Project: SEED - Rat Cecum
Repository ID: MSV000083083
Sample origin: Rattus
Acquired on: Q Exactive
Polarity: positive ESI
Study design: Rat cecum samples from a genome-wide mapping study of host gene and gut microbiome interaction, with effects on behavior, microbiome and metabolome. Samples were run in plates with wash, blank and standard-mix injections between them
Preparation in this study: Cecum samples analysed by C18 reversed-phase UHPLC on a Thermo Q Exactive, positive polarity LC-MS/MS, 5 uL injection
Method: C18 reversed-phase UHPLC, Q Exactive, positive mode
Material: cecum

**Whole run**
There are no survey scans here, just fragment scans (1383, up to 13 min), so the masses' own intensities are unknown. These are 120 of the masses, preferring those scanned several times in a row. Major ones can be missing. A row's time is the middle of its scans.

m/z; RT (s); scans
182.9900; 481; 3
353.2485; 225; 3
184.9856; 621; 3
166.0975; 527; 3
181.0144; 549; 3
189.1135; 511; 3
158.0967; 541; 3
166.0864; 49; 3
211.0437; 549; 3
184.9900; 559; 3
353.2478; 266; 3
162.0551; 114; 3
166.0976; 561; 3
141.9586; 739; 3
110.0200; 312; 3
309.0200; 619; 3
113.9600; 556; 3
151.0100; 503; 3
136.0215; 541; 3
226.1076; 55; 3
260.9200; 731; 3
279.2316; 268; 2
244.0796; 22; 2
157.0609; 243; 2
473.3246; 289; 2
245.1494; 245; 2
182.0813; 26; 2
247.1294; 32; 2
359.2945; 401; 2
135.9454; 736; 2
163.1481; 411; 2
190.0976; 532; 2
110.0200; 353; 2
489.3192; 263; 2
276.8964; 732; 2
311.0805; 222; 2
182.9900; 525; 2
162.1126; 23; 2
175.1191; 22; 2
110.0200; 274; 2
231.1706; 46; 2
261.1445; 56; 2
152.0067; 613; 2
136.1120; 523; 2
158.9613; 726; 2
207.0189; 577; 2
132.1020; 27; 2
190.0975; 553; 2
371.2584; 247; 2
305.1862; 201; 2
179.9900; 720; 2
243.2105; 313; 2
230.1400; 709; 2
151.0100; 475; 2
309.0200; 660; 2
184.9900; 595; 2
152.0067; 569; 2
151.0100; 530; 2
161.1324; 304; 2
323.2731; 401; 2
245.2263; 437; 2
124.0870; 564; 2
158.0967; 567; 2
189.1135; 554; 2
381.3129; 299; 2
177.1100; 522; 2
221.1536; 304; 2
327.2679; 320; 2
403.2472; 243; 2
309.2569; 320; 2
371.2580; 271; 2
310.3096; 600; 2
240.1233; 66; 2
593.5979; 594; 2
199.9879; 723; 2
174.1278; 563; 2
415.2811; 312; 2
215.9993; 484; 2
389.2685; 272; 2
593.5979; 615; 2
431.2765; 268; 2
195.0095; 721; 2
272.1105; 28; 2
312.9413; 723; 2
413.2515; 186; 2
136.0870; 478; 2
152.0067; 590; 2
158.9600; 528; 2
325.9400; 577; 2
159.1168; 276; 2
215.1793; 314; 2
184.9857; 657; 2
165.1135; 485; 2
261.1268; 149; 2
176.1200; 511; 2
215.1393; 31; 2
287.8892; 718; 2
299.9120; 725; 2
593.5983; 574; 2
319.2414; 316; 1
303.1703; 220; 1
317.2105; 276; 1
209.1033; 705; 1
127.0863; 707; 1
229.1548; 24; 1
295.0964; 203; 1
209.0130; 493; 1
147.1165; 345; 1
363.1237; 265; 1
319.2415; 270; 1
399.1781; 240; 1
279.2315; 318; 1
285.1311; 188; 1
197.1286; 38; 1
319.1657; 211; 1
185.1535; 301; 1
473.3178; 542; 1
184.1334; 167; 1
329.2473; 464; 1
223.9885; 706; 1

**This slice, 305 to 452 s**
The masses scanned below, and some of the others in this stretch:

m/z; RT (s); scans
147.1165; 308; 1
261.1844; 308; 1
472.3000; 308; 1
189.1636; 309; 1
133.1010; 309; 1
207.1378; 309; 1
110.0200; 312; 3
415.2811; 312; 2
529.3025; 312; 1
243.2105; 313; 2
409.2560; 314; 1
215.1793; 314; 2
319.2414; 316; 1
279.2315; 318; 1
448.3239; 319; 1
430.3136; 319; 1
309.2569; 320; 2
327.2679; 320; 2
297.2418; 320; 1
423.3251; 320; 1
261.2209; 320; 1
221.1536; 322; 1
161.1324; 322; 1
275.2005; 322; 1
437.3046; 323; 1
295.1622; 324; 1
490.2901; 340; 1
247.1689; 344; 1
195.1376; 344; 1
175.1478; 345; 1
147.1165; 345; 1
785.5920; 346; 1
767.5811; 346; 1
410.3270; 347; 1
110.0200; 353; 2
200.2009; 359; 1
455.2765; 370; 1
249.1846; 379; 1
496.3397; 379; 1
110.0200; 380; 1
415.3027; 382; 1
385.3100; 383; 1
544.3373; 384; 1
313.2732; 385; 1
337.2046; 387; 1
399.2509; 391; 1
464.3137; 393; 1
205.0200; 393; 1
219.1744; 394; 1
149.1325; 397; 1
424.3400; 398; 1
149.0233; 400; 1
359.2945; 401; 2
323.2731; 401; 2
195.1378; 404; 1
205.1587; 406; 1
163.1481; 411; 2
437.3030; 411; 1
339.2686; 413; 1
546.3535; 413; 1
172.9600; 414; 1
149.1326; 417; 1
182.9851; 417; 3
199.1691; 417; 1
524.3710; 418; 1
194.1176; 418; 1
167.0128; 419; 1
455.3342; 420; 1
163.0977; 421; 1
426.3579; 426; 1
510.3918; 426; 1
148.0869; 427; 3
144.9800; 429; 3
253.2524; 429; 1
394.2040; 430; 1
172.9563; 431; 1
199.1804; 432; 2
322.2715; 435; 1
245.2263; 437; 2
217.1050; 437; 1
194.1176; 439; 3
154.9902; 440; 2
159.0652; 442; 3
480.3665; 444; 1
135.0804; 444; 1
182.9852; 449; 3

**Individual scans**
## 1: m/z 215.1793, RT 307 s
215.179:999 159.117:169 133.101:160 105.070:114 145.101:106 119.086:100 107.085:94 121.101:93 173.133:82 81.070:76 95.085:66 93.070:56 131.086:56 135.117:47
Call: The ion is C16H23+. Confidence 1.00.
Peak formulas, by exact mass:
- m/z 81.070 C6H9+
- m/z 93.070 C7H9+
- m/z 95.085 C7H11+
- m/z 105.070 C8H9+
- m/z 107.085 C8H11+
- m/z 119.086 C9H11+ loss of C7H12
- m/z 121.101 C9H13+ loss of C7H10
- m/z 131.086 C10H11+ loss of C6H12
- m/z 133.101 C10H13+ loss of C6H10
- m/z 135.117 C10H15+ loss of C6H8
- m/z 145.101 C11H13+ loss of C5H10
- m/z 159.117 C12H15+ loss of C4H8
- m/z 173.133 C13H17+ loss of C3H6
- m/z 215.179 C16H23+ precursor

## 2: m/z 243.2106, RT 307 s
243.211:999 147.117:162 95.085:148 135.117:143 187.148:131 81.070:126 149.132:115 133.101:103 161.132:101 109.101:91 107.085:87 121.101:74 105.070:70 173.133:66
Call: The ion is C18H27+. Confidence 1.00.
Peak formulas, by exact mass:
- m/z 81.070 C6H9+
- m/z 95.085 C7H11+
- m/z 105.070 C8H9+
- m/z 107.085 C8H11+
- m/z 109.101 C8H13+
- m/z 121.101 C9H13+
- m/z 133.101 C10H13+
- m/z 135.117 C10H15+
- m/z 147.117 C11H15+ loss of C7H12
- m/z 149.132 C11H17+ loss of C7H10
- m/z 161.132 C12H17+ loss of C6H10
- m/z 173.133 C13H17+ loss of C5H10
- m/z 187.148 C14H19+ loss of C4H8
- m/z 243.211 C18H27+ precursor

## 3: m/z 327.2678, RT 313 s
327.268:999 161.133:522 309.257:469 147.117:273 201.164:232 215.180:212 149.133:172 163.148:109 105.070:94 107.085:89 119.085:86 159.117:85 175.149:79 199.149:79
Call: The ion is C23H35O+. Confidence 1.00.
Peak formulas, by exact mass:
- m/z 105.070 C8H9+
- m/z 107.085 C8H11+
- m/z 119.085 C9H11+
- m/z 147.117 C11H15+
- m/z 149.133 C11H17+
- m/z 159.117 C12H15+
- m/z 161.133 C12H17+
- m/z 163.148 C12H19+
- m/z 175.149 C13H19+
- m/z 199.149 C15H19+
- m/z 201.164 C15H21+
- m/z 215.180 C16H23+
- m/z 309.257 C23H33+ loss of H2O
- m/z 327.268 C23H35O+ precursor
Candidates for C23H34O [M+H]+, with the chance of each:
- C=C1C=CCC23CCC4C(CCC5CC(O)CCC54C)C2CCC13 (0.07)
- C#CC(C)C1CCC2C3CC=C4CC(O)CCC4(C)C3CCC12C (0.06)
- CC1CC(O)CC2CCC3=C4CCC5CCCCC5C4=CCC3C12 (0.03)
- not listed (0.84)

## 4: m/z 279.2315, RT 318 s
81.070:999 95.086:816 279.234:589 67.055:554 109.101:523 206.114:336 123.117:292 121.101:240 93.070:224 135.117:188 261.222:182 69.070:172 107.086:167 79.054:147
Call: [M+H]+ of FA 18:3, C18H30O2; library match, given at the level the spectrum supports.
Peak formulas, by exact mass:
- m/z 67.055 C5H7+
- m/z 69.070 C5H9+
- m/z 79.054 C6H7+
- m/z 81.070 C6H9+
- m/z 93.070 C7H9+
- m/z 95.086 C7H11+
- m/z 107.086 C8H11+
- m/z 109.101 C8H13+
- m/z 121.101 C9H13+
- m/z 123.117 C9H15+
- m/z 135.117 C10H15+
- m/z 261.222 C18H29O+ loss of H2O
- m/z 279.234 C18H31O2+ precursor

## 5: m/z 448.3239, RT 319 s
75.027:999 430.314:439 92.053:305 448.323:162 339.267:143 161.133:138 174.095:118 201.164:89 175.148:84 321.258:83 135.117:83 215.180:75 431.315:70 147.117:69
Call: Level 3: related to the [M+H-H2O]+ ion of Met-CDCA, CSCCC(NC(=O)CCC(C)C1CCC2C3C(O)CC4CC(O)CCC4(C)C3CCC12C)C(=O)O, with -C2H2O2 (-58.0055 Da). That gives C27H46NO2S+. Treat the relationship as a lead only.
Peak formulas, by exact mass:
- m/z 75.027 C3H7S+
- m/z 92.053 C3H10NS+
- m/z 135.117 C10H15+
- m/z 147.117 C11H15+
- m/z 161.133 C12H17+
- m/z 174.095 C8H16NOS+
- m/z 175.148 C13H19+
- m/z 201.164 C15H21+
- m/z 215.180 C16H23+
- m/z 321.258 C24H33+
- m/z 339.267 C24H35O+
- m/z 430.314 C27H44NOS+ loss of H2O
- m/z 448.323 C27H46NO2S+ precursor

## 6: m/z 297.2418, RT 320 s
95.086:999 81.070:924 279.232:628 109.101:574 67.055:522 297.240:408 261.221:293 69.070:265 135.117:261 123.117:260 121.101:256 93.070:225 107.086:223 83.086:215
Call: The ion is C18H33O3+. Confidence 1.00.
Peak formulas, by exact mass:
- m/z 67.055 C5H7+
- m/z 69.070 C5H9+
- m/z 81.070 C6H9+
- m/z 83.086 C6H11+
- m/z 93.070 C7H9+
- m/z 95.086 C7H11+
- m/z 107.086 C8H11+
- m/z 109.101 C8H13+
- m/z 121.101 C9H13+
- m/z 123.117 C9H15+
- m/z 135.117 C10H15+
- m/z 261.221 C18H29O+ loss of 2 H2O
- m/z 279.232 C18H31O2+ loss of H2O
- m/z 297.240 C18H33O3+ precursor

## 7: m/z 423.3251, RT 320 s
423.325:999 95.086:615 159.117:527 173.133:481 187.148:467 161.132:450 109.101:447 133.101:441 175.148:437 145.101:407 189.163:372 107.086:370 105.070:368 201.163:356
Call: The ion is C29H43O2+. Confidence 1.00.
Peak formulas, by exact mass:
- m/z 95.086 C7H11+
- m/z 105.070 C8H9+
- m/z 107.086 C8H11+
- m/z 109.101 C8H13+
- m/z 133.101 C10H13+
- m/z 145.101 C11H13+
- m/z 159.117 C12H15+
- m/z 161.132 C12H17+
- m/z 173.133 C13H17+
- m/z 175.148 C13H19+
- m/z 187.148 C14H19+
- m/z 189.163 C14H21+
- m/z 201.163 C15H21+
- m/z 423.325 C29H43O2+ precursor

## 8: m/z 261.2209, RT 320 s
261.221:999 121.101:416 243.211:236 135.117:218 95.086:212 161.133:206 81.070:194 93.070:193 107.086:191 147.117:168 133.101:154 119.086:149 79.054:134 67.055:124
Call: Comes out with scan 4, and the two masses fit one molecule, C18H30O2, as [M+H]+ there and [M+H-H2O]+ here. That would make the ion C18H29O+.
Peak formulas, by exact mass:
- m/z 67.055 C5H7+
- m/z 79.054 C6H7+
- m/z 81.070 C6H9+
- m/z 93.070 C7H9+
- m/z 95.086 C7H11+
- m/z 107.086 C8H11+
- m/z 119.086 C9H11+
- m/z 121.101 C9H13+
- m/z 133.101 C10H13+
- m/z 135.117 C10H15+
- m/z 147.117 C11H15+
- m/z 161.133 C12H17+
- m/z 243.211 C18H27+ loss of H2O
- m/z 261.221 C18H29O+ precursor

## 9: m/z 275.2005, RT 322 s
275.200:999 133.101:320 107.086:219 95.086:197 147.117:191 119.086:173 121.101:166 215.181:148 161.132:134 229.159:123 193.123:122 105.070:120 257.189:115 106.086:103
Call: The ion is C18H27O2+. Confidence 1.00.
Peak formulas, by exact mass:
- m/z 95.086 C7H11+
- m/z 105.070 C8H9+
- m/z 107.086 C8H11+
- m/z 119.086 C9H11+
- m/z 121.101 C9H13+
- m/z 133.101 C10H13+
- m/z 147.117 C11H15+
- m/z 161.132 C12H17+
- m/z 193.123 C12H17O2+ loss of C6H10
- m/z 229.159 C16H21O+ loss of C2H6O
- m/z 275.200 C18H27O2+ precursor

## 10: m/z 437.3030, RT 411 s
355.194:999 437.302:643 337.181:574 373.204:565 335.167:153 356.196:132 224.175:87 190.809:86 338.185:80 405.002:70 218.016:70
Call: The ion is C27H42NaO3+. Another ion of the same compound would help confirm this. Much of the strong signal is not assigned to this ion.

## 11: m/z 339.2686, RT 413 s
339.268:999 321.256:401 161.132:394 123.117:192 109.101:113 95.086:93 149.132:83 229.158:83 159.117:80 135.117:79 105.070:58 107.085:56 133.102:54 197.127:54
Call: The ion is C24H35O+. Confidence 0.94.
Peak formulas, by exact mass:
- m/z 95.086 C7H11+
- m/z 105.070 C8H9+
- m/z 107.085 C8H11+
- m/z 109.101 C8H13+
- m/z 123.117 C9H15+
- m/z 133.102 C10H13+
- m/z 135.117 C10H15+
- m/z 149.132 C11H17+
- m/z 159.117 C12H15+
- m/z 161.132 C12H17+
- m/z 229.158 C16H21O+
- m/z 339.268 C24H35O+ precursor

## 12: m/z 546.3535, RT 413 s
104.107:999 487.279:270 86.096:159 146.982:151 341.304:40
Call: Ion C26H54NNaO7P+, likely [M+Na]+ of C26H54NO7P; structure open. Confidence 0.97.
Peak formulas, by exact mass:
- m/z 86.096 C5H12N+
- m/z 104.107 C5H14NO+
- m/z 146.982 C2H5NaO4P+
- m/z 341.304 C21H41O3+
- m/z 487.279 C23H45NaO7P+ loss of C3H9N

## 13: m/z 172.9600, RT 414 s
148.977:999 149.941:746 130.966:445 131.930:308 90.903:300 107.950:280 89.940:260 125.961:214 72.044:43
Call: Reads as inorganic or metal-containing ion. Confidence 0.80.

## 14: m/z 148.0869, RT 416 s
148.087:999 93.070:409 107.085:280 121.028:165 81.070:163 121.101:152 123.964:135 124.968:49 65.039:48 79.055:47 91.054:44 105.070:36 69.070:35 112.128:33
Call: Ion C8H10N3+, likely [M+H]+ of C8H9N3; structure open.

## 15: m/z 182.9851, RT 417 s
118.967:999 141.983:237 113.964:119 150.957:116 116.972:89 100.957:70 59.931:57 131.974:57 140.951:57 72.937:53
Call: Reads as inorganic or metal-containing ion. Confidence 0.80.

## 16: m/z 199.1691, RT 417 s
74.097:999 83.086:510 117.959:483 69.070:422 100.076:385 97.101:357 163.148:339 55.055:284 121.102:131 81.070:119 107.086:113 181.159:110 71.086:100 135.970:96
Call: The ion is C12H23O2+. Confidence 1.00.
Peak formulas, by exact mass:
- m/z 55.055 C4H7+
- m/z 69.070 C5H9+
- m/z 71.086 C5H11+
- m/z 81.070 C6H9+
- m/z 83.086 C6H11+
- m/z 97.101 C7H13+
- m/z 107.086 C8H11+
- m/z 121.102 C9H13+
- m/z 163.148 C12H19+ loss of 2 H2O
- m/z 181.159 C12H21O+ loss of H2O

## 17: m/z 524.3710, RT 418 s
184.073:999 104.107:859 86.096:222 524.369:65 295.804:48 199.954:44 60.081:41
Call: Elutes with scan 12, and the two masses fit one molecule, C26H54NO7P, as [M+Na]+ there and [M+H]+ here. Level 3: LPC 18:0 | C26H54NO7P | [M+H]+. Branching and the place of the chain on the backbone are not determined.
Peak formulas, by exact mass:
- m/z 60.081 C3H10N+
- m/z 86.096 C5H12N+
- m/z 104.107 C5H14NO+
- m/z 184.073 C5H15NO4P+
- m/z 524.369 C26H55NO7P+ precursor

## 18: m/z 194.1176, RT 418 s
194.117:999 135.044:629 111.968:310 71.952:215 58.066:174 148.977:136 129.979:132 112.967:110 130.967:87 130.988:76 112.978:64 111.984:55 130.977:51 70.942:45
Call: Ion C11H16NO2+, likely [M]+ of C11H16NO2; structure open.

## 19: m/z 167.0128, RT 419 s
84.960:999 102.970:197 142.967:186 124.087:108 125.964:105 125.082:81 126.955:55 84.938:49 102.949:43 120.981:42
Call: Reads as inorganic or metal-containing ion. Confidence 0.80.

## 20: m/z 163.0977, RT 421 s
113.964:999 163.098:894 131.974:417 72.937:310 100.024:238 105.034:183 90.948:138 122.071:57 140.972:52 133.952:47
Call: Tentative composition C8H11N4+. This spectrum alone may not be enough to confirm it. Much of the strong signal is not assigned to this ion.

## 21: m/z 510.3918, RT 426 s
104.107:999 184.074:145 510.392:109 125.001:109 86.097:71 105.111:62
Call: Ion C26H57NO6P+, likely [M+H]+ of C26H56NO6P; structure open. A better scan would help confirm this. Confidence 0.91.
Peak formulas, by exact mass:
- m/z 86.097 C5H12N+
- m/z 104.107 C5H14NO+
- m/z 125.001 C2H6O4P+
- m/z 184.074 C5H15NO4P+
- m/z 510.392 C26H57NO6P+ precursor

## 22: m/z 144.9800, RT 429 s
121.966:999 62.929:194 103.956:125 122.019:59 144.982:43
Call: Reads as inorganic or metal-containing ion. A better scan would help confirm this. Confidence 0.78.

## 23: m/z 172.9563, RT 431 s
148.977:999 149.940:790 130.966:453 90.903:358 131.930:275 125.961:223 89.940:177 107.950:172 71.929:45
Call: Reads as inorganic or metal-containing ion. Confidence 0.80.

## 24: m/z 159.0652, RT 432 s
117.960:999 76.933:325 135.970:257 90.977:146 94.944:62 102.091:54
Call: Reads as inorganic or metal-containing ion. Confidence 0.80.

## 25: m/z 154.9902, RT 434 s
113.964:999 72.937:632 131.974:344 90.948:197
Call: Reads as inorganic or metal-containing ion. Confidence 0.80.

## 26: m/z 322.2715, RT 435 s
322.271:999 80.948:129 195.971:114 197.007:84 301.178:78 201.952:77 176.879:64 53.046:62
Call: The ion is C18H37NNaO2+. Another ion of the same compound would help confirm this.

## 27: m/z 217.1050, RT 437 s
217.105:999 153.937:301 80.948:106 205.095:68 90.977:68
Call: Reads as inorganic or metal-containing ion. A better scan would help confirm this. Confidence 0.78.

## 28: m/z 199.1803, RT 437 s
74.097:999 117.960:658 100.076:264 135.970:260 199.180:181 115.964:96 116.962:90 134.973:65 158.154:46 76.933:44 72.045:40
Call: Ion C11H23N2O+, likely [M+H]+ of C11H22N2O; structure open. Confidence 0.77.
Peak formulas, by exact mass:
- m/z 72.045 C3H6NO+
- m/z 74.097 C4H12N+
- m/z 100.076 C5H10NO+ loss of C6H13N
- m/z 158.154 C9H20NO+ loss of C2H3N
- m/z 199.180 C11H23N2O+ precursor
Candidates for C11H22N2O [M+H]+, with the chance of each:
- 3-cyclohexyl-1,1-diethylurea, CCN(CC)C(=O)NC1CCCCC1 (0.49)
- not listed (0.51)

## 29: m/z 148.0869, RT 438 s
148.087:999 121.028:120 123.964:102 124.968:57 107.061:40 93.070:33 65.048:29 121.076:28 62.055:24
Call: Tentative composition C8H10N3+.

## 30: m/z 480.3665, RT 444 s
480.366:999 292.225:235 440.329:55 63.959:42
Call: Tentative composition C26H51NNaO5+. Confidence 0.64.
Peak formulas, by exact mass:
- m/z 292.225 C16H31NNaO2+
- m/z 480.366 C26H51NNaO5+ precursor

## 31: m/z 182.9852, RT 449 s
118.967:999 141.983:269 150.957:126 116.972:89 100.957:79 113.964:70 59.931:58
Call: Reads as inorganic or metal-containing ion. Confidence 0.80.

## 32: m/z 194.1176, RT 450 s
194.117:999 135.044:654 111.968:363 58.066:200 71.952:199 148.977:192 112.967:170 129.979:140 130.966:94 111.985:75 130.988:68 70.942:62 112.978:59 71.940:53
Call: Ion C11H16NO2+, likely [M]+ of C11H16NO2; structure open.

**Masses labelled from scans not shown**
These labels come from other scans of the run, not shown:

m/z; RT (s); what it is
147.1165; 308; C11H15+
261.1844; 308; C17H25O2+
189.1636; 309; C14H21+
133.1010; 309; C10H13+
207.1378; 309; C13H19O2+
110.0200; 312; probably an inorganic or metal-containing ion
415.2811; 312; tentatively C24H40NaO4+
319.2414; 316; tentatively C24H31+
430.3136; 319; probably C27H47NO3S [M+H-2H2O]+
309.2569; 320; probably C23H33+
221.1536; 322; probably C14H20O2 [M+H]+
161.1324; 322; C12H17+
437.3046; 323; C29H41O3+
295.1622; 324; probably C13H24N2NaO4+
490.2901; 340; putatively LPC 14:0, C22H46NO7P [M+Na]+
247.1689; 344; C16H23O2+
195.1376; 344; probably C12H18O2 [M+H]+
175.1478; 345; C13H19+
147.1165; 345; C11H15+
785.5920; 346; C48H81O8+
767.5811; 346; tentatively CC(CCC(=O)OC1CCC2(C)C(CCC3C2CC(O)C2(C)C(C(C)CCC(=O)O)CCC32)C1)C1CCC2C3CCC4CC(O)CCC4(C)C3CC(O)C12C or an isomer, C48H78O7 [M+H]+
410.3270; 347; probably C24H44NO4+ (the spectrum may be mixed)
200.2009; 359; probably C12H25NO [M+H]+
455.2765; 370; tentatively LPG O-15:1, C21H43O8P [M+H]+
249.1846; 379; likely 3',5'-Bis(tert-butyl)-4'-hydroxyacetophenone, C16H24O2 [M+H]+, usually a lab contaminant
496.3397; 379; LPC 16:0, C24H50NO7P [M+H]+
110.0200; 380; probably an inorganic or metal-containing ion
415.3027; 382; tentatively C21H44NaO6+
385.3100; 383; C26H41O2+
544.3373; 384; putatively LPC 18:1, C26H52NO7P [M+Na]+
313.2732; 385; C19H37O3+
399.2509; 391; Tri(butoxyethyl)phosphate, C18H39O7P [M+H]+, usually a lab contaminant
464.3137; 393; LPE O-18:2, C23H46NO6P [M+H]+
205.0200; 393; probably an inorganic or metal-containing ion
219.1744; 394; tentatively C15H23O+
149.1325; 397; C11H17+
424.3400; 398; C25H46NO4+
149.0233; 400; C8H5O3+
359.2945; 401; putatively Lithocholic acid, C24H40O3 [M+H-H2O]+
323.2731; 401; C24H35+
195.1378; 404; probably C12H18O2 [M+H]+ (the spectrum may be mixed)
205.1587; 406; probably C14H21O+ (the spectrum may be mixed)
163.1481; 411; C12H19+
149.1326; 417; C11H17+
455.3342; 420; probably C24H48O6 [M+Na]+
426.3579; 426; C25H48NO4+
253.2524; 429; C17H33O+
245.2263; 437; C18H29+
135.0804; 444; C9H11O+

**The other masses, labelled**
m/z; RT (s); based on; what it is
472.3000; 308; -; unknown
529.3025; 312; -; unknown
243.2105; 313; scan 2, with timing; probably [M+H-2H2O]+ of the molecule that gives 279.2315 (putatively FA 18:3)
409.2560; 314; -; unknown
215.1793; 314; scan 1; C16H23+
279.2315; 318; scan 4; putatively FA 18:3, C18H30O2 [M+H]+
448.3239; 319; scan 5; C27H46NO2S+
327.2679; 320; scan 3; C23H35O+
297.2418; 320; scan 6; C18H33O3+
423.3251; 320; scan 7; C29H43O2+
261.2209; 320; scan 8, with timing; probably [M+H-H2O]+ of the molecule that gives 279.2315 (putatively FA 18:3)
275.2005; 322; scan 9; C18H27O2+
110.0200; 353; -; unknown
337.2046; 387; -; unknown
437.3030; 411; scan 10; probably C27H42NaO3+ (the spectrum may be mixed)
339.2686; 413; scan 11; C24H35O+
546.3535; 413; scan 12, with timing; probably [M+Na]+ of the molecule that gives 524.3710 (LPC 18:0)
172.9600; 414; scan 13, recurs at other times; probably an inorganic or metal-containing ion (perhaps background, or a peak's tail)
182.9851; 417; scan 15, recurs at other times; probably an inorganic or metal-containing ion (perhaps background, or a peak's tail)
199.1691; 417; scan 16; C12H23O2+
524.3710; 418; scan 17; LPC 18:0, C26H54NO7P [M+H]+
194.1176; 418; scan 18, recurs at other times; probably C11H16NO2 [M]+ (perhaps background, or a peak's tail)
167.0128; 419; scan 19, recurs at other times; probably an inorganic or metal-containing ion (perhaps background, or a peak's tail)
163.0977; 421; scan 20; tentatively C8H11N4+ (the spectrum may be mixed)
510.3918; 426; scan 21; probably C26H56NO6P [M+H]+
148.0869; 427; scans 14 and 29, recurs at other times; probably C8H9N3 [M+H]+ (perhaps background, or a peak's tail)
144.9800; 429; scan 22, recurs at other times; probably an inorganic or metal-containing ion (perhaps background, or a peak's tail)
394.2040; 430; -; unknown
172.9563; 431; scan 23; probably an inorganic or metal-containing ion
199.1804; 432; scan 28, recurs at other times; probably C11H22N2O [M+H]+ (perhaps background, or a peak's tail)
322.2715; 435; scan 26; probably C18H37NNaO2+
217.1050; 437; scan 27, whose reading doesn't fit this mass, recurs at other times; unknown (perhaps background, or a peak's tail)
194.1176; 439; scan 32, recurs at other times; probably C11H16NO2 [M]+ (perhaps background, or a peak's tail)
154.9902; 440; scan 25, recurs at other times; probably an inorganic or metal-containing ion (perhaps background, or a peak's tail)
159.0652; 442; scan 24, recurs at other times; probably an inorganic or metal-containing ion (perhaps background, or a peak's tail)
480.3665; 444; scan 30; tentatively C26H51NNaO5+
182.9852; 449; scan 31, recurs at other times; probably an inorganic or metal-containing ion (perhaps background, or a peak's tail)

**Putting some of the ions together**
- At 318 s, 3 masses probably come from one molecule, putatively FA 18:3 (C18H30O2): 279.2315 [M+H]+, 261.2209 [M+H-H2O]+ and 243.2105 [M+H-2H2O]+.
- At 418 s, 2 masses probably come from one molecule, LPC 18:0 (C26H54NO7P): 524.3710 [M+H]+ and 546.3535 [M+Na]+.